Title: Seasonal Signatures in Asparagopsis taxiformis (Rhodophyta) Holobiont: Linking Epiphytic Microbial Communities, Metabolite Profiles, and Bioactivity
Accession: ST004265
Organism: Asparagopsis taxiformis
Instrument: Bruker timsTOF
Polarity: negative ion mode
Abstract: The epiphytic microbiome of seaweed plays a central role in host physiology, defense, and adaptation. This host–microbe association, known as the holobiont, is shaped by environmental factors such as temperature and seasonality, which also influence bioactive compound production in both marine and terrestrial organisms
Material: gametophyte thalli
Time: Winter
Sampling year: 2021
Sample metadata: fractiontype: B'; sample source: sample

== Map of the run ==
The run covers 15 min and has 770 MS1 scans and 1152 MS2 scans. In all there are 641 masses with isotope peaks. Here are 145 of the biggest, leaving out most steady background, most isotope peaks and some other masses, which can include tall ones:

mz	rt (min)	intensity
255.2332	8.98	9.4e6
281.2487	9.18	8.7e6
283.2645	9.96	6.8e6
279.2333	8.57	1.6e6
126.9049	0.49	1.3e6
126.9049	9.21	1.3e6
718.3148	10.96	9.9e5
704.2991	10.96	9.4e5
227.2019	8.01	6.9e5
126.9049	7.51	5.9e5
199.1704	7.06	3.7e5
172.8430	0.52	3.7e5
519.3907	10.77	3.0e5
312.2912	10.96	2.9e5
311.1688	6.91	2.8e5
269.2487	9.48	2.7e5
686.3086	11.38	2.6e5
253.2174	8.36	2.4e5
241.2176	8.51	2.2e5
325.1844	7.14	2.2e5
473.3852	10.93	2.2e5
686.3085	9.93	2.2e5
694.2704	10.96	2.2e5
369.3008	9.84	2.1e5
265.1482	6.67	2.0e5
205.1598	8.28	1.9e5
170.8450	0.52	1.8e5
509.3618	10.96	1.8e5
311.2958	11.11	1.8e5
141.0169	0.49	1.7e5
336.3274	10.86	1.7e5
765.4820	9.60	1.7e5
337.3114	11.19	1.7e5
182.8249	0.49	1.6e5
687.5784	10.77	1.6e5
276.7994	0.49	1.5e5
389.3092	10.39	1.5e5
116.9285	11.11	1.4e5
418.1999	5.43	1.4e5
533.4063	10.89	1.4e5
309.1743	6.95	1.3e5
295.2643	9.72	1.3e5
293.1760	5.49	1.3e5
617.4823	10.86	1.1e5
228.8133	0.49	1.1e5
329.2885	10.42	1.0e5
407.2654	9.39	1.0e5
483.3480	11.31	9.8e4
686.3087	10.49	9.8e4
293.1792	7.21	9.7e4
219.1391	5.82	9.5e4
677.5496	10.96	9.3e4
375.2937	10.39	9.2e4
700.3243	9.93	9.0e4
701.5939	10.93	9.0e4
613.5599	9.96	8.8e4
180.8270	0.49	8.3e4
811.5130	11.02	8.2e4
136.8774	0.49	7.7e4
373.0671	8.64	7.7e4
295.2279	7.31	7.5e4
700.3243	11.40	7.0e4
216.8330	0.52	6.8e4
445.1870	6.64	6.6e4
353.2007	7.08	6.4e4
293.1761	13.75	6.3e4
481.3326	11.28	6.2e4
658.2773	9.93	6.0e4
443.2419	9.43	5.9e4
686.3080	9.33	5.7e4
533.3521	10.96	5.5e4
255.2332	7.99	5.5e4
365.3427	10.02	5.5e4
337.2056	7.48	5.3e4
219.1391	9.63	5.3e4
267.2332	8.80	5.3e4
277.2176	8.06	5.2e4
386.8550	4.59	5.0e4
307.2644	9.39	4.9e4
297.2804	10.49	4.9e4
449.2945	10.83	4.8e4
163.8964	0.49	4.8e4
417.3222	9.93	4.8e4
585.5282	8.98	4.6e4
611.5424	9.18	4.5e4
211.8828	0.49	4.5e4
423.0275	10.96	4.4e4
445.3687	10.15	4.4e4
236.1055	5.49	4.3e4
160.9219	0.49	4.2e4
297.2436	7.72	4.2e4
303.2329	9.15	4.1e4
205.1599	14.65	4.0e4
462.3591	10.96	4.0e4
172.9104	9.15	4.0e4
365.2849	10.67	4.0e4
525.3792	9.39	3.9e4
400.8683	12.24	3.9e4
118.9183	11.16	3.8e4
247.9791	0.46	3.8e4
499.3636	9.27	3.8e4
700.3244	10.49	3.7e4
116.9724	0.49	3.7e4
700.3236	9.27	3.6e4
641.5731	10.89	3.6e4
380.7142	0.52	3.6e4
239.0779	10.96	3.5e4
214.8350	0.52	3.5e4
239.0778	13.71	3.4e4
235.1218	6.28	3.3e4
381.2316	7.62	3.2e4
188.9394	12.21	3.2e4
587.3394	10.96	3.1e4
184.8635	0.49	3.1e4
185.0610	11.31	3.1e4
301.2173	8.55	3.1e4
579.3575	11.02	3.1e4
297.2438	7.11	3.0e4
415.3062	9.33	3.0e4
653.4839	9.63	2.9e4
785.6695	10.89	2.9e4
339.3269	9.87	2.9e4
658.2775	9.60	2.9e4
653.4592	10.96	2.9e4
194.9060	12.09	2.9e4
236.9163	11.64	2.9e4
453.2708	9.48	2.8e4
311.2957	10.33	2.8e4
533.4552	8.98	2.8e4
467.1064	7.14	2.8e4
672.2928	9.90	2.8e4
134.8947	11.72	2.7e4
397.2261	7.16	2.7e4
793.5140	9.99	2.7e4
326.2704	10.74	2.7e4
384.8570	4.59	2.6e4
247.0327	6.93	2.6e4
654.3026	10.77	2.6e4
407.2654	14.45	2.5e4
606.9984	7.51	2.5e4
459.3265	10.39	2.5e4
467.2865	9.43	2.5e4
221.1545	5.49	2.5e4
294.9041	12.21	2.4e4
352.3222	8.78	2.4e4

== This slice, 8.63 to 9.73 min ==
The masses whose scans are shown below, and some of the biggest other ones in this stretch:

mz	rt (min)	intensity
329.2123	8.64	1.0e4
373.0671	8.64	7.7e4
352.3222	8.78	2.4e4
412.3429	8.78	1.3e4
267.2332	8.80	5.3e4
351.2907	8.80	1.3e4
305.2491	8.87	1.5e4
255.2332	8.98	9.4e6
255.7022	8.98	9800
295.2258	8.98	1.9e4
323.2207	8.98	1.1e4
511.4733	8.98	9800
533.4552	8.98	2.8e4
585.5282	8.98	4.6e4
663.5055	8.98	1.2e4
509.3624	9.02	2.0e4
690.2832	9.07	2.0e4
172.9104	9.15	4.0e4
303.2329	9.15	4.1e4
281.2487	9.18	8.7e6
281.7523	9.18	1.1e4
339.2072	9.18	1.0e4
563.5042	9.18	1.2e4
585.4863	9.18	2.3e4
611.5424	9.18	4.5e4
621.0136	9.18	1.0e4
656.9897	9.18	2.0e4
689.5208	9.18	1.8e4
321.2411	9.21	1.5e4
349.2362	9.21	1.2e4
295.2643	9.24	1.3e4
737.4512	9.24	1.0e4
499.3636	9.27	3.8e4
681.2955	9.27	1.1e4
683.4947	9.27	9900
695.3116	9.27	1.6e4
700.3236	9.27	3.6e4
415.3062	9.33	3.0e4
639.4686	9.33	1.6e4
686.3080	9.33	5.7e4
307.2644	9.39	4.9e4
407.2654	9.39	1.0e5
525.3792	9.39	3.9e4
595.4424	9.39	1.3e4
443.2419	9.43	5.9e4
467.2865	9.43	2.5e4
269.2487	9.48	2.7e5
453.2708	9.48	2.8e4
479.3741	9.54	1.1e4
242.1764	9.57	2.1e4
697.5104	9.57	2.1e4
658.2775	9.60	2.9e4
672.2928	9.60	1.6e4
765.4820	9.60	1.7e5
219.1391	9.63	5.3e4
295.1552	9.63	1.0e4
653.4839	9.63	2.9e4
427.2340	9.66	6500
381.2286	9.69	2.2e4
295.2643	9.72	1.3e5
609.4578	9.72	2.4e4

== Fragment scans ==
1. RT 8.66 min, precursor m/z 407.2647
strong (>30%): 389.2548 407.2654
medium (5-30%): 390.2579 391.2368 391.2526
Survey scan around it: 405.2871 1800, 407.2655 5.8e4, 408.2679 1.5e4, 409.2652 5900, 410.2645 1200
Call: Best ion formula, uncertain: C20H39O8-. This scan alone may not settle the call.
Fragment ions:
407.2654 C20H39O8- precursor
389.2548 C20H37O7- loss of H2O

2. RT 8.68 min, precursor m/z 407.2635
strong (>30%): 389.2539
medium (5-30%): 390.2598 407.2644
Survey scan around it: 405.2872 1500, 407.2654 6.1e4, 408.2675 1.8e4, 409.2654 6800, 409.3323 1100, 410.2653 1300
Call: Best ion formula, uncertain: C20H39O8-. This scan alone may not settle the call.
Fragment ions:
407.2644 C20H39O8- precursor
389.2539 C20H37O7- loss of H2O

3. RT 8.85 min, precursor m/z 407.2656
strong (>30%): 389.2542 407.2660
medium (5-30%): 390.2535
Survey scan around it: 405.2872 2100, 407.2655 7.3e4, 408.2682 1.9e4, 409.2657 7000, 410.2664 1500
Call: Best ion formula, uncertain: C20H39O8-. This scan alone may not settle the call.
Fragment ions:
407.2660 C20H39O8- precursor
389.2542 C20H37O7- loss of H2O

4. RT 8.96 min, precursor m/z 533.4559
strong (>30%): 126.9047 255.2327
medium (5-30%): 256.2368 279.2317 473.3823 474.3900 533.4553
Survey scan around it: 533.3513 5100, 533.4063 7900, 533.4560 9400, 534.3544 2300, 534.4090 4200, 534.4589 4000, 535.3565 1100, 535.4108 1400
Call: Composition C32H62NaO4-; not identified further. This ion alone may not settle the call.
Fragment ions:
533.4553 C32H62NaO4- precursor
279.2317 C16H32NaO2-
255.2327 C16H31O2-

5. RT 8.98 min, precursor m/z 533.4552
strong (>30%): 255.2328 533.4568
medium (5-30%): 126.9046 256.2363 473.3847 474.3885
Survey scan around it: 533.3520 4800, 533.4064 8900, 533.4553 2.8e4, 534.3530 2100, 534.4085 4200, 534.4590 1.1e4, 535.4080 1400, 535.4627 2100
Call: Composition C32H62NaO4-; not identified further. This ion alone may not settle the call.
Fragment ions:
533.4568 C32H62NaO4- precursor
255.2328 C16H31O2-

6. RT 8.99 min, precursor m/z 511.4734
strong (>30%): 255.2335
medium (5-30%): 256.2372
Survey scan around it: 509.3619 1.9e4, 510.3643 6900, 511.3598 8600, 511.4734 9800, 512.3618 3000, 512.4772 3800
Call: Composition C32H63O4-; not identified further.
Fragment ions:
255.2335 C16H31O2-

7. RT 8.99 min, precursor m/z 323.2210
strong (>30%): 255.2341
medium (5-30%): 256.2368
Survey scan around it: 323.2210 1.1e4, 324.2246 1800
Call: C17H32NaO4-; most likely C16H32O2 as [M-H+HCOONa]-. No structure assigned. This ion alone may not settle the call.
Fragment ions:
255.2341 C16H31O2- loss of CHNaO2

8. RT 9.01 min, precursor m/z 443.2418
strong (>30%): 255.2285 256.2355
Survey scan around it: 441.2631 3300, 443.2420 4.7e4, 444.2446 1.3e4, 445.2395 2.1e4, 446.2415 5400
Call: This mass peaks at the same time as that of scan 1, and the two masses fit one molecule, C20H40O8, as [M-H]- there and [M+Cl]- here. That would make the ion C20H40ClO8-.

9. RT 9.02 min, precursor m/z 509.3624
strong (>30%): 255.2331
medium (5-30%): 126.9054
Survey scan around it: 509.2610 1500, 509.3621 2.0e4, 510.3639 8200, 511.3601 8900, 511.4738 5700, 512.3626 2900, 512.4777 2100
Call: Best ion formula, uncertain: C27H54ClO6-. This ion alone may not settle the call.
Fragment ions:
255.2331 C16H31O2-

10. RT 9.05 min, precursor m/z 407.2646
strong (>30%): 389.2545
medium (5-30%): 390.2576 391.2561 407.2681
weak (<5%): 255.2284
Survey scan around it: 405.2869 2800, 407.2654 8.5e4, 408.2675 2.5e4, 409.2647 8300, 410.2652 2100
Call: Composition C20H39O8-; not identified further. This scan alone may not settle the call.
Fragment ions:
407.2681 C20H39O8- precursor
389.2545 C20H37O7- loss of H2O

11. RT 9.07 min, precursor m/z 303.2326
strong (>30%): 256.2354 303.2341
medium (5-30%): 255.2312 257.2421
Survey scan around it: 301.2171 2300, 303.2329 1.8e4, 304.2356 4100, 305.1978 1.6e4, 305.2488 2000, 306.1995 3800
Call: Best ion formula, uncertain: C20H31O2-. This scan alone may not settle the call.

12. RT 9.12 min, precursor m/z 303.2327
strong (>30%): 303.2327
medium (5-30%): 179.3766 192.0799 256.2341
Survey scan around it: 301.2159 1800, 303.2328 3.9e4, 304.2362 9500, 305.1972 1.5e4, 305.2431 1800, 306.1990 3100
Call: Best ion formula, uncertain: C20H31O2-. This scan alone may not settle the call.

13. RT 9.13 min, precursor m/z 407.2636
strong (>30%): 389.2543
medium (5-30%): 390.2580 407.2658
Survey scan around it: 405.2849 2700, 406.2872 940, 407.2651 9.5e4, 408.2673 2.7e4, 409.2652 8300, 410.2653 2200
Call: Composition C20H39O8-; not identified further. This scan alone may not settle the call.
Fragment ions:
407.2658 C20H39O8- precursor
389.2543 C20H37O7- loss of H2O

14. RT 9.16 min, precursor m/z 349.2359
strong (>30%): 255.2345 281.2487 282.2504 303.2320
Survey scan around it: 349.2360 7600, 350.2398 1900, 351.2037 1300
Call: Composition C19H34NaO4-; not identified further. This ion alone may not settle the call.

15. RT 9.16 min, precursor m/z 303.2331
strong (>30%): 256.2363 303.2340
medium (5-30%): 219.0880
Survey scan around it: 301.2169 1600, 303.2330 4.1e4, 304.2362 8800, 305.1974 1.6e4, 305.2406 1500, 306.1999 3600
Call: Best ion formula, uncertain: C20H31O2-.

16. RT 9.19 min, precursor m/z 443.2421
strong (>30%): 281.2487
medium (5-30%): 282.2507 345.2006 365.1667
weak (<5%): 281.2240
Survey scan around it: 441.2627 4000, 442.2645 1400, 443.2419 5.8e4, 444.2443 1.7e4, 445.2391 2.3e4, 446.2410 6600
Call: This mass peaks at the same time as that of scan 1, and together they fit one molecule, C20H40O8, as [M-H]- there and [M+Cl]- here. Going by this scan only: Best ion formula, uncertain: C26H35O6-. This scan alone may not settle the call.

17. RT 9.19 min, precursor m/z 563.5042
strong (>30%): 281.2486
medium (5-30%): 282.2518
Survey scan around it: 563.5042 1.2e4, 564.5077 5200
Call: Composition C36H67O4-; not identified further. Class: Fatty Acyls.
Fragment ions:
281.2486 C18H33O2-

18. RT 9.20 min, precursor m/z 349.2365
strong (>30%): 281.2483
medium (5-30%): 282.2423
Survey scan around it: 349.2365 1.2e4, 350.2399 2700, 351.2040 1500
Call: Composition C19H34NaO4-; not identified further. Class: Fatty Acyls. This ion alone may not settle the call.
Fragment ions:
281.2483 C18H33O2- loss of CHNaO2

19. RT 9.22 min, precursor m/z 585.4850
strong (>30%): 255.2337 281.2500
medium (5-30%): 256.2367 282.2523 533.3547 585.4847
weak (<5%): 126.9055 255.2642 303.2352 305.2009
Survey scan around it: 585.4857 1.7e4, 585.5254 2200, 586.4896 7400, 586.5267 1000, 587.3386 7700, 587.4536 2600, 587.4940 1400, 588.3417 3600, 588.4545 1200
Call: Best ion formula, uncertain: C36H66NaO4-. This ion alone may not settle the call.
Fragment ions:
585.4847 C36H66NaO4- precursor
255.2337 C16H31O2-

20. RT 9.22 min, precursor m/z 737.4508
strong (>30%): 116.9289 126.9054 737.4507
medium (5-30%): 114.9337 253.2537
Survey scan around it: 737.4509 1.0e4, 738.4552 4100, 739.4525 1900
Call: Best ion formula, uncertain: C37H69O12S-. This scan alone may not settle the call. Much of the strong signal is not assigned to this ion.

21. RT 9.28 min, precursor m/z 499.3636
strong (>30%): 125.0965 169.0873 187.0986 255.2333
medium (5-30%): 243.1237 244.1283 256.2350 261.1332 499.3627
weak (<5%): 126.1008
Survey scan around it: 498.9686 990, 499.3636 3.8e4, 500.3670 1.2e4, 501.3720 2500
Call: Composition C28H51O7-; not identified further. Class: Glycerolipids.
Fragment ions:
499.3627 C28H51O7- precursor
255.2333 C16H31O2-
243.1237 C12H19O5-
187.0986 C9H15O4-
169.0873 C9H13O3-
125.0965 C8H13O-

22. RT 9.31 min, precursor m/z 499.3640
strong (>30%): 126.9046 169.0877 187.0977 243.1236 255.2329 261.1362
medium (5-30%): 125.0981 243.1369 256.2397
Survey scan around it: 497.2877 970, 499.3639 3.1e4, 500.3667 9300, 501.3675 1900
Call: Composition C28H51O7-; not identified further. Class: Glycerolipids.
Fragment ions:
255.2329 C16H31O2-
243.1236 C12H19O5-
187.0977 C9H15O4-
169.0877 C9H13O3-
125.0981 C8H13O-

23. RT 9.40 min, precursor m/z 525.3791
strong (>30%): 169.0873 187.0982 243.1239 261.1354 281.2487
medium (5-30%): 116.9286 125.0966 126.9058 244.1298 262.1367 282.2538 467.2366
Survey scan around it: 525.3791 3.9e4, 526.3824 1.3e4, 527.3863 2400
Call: Composition C30H53O7-; not identified further. Class: Glycerolipids.
Fragment ions:
281.2487 C18H33O2-
261.1354 C12H21O6-
243.1239 C12H19O5-
187.0982 C9H15O4-
169.0873 C9H13O3-
125.0966 C8H13O-

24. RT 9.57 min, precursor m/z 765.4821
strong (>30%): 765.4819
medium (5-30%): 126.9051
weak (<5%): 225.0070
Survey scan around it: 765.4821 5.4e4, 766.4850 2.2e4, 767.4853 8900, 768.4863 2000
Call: Best ion formula, uncertain: C39H73O12S-. This scan alone may not settle the call.

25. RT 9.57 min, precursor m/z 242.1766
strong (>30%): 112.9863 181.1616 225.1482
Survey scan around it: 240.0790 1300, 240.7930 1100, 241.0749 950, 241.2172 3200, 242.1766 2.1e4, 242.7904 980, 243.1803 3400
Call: Composition C13H24NO3-; not identified further. This scan alone may not settle the call.

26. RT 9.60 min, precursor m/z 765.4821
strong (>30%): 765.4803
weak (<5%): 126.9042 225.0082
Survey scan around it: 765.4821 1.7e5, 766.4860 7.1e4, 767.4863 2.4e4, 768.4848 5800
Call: Best ion formula, uncertain: C39H73O12S-. This scan alone may not settle the call.

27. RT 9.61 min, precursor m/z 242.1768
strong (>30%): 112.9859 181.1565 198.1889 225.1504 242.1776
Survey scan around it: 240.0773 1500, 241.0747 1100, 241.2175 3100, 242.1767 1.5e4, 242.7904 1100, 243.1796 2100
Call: Composition C13H24NO3-; not identified further. This scan alone may not settle the call.

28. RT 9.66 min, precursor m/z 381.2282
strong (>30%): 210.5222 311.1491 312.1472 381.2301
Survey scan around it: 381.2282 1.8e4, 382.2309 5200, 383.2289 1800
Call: Best ion formula, uncertain: C21H33O6-. This ion alone may not settle the call.
Fragment ions:
381.2301 C21H33O6- precursor
311.1491 C16H23O6- loss of C5H10

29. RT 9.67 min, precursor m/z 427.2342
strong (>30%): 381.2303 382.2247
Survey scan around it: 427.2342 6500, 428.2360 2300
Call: Composition C22H35O8-; not identified further. This scan alone may not settle the call.

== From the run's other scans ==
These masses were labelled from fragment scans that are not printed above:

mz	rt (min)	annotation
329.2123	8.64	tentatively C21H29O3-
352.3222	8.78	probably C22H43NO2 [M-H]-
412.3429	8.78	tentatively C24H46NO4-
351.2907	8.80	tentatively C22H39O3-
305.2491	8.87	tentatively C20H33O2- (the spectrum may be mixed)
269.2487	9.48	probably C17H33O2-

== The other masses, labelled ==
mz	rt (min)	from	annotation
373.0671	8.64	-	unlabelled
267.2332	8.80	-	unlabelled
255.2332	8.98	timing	probably [M-H]- of the molecule that gives 323.2207 (C16H32O2)
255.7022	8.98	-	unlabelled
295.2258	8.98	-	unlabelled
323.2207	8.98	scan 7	probably C16H32O2 [M-H+HCOONa]-
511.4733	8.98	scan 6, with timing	probably [2M-H]- of the molecule that gives 323.2207 (C16H32O2)
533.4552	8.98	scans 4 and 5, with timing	probably [2M+Na-2H]- of the molecule that gives 323.2207 (C16H32O2)
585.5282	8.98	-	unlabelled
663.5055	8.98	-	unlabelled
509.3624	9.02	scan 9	tentatively C27H54ClO6-
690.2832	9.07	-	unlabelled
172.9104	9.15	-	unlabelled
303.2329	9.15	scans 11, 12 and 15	tentatively C20H31O2-
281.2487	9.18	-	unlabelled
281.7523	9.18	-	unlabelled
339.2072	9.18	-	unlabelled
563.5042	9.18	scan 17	C36H67O4-
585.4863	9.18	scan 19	tentatively C36H66NaO4-
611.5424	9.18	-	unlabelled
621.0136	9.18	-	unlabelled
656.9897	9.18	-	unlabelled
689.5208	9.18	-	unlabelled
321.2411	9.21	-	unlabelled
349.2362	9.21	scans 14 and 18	probably C19H34NaO4-
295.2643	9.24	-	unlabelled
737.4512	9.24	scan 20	tentatively C37H69O12S- (the spectrum may be mixed)
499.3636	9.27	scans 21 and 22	C28H51O7-
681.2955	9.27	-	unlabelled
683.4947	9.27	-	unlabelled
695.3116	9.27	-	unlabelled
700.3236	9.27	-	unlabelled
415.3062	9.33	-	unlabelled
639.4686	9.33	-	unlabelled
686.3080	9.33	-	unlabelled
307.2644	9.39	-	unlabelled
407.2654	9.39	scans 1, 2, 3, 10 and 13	tentatively C20H39O8-, which with 453.2708 and 443.2419 fits [M-H]- of C20H40O8
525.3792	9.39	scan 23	C30H53O7-
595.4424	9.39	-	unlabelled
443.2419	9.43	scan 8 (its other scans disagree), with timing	probably [M+Cl]- of the molecule that gives 407.2654 (tentatively C20H40O8)
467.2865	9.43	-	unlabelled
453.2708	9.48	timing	probably [M+HCOO]- of the molecule that gives 407.2654 (tentatively C20H40O8)
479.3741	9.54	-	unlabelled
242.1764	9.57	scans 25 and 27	probably C13H24NO3-
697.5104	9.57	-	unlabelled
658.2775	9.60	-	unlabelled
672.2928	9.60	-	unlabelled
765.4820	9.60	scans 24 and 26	tentatively C39H73O12S-
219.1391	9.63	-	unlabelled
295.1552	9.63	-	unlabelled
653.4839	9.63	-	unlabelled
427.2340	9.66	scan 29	probably C22H35O8-
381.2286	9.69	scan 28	tentatively C21H33O6-
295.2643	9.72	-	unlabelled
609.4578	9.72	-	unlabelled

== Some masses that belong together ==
- At 8.98 min, 4 masses probably come from one molecule, C16H32O2: 323.2207 [M-H+HCOONa]-, 255.2332 [M-H]-, 511.4733 [2M-H]- and 533.4552 [2M+Na-2H]-.
- At 9.39 min, 3 masses probably come from one molecule, C20H40O8: 407.2654 [M-H]-, 453.2708 [M+HCOO]- and 443.2419 [M+Cl]-.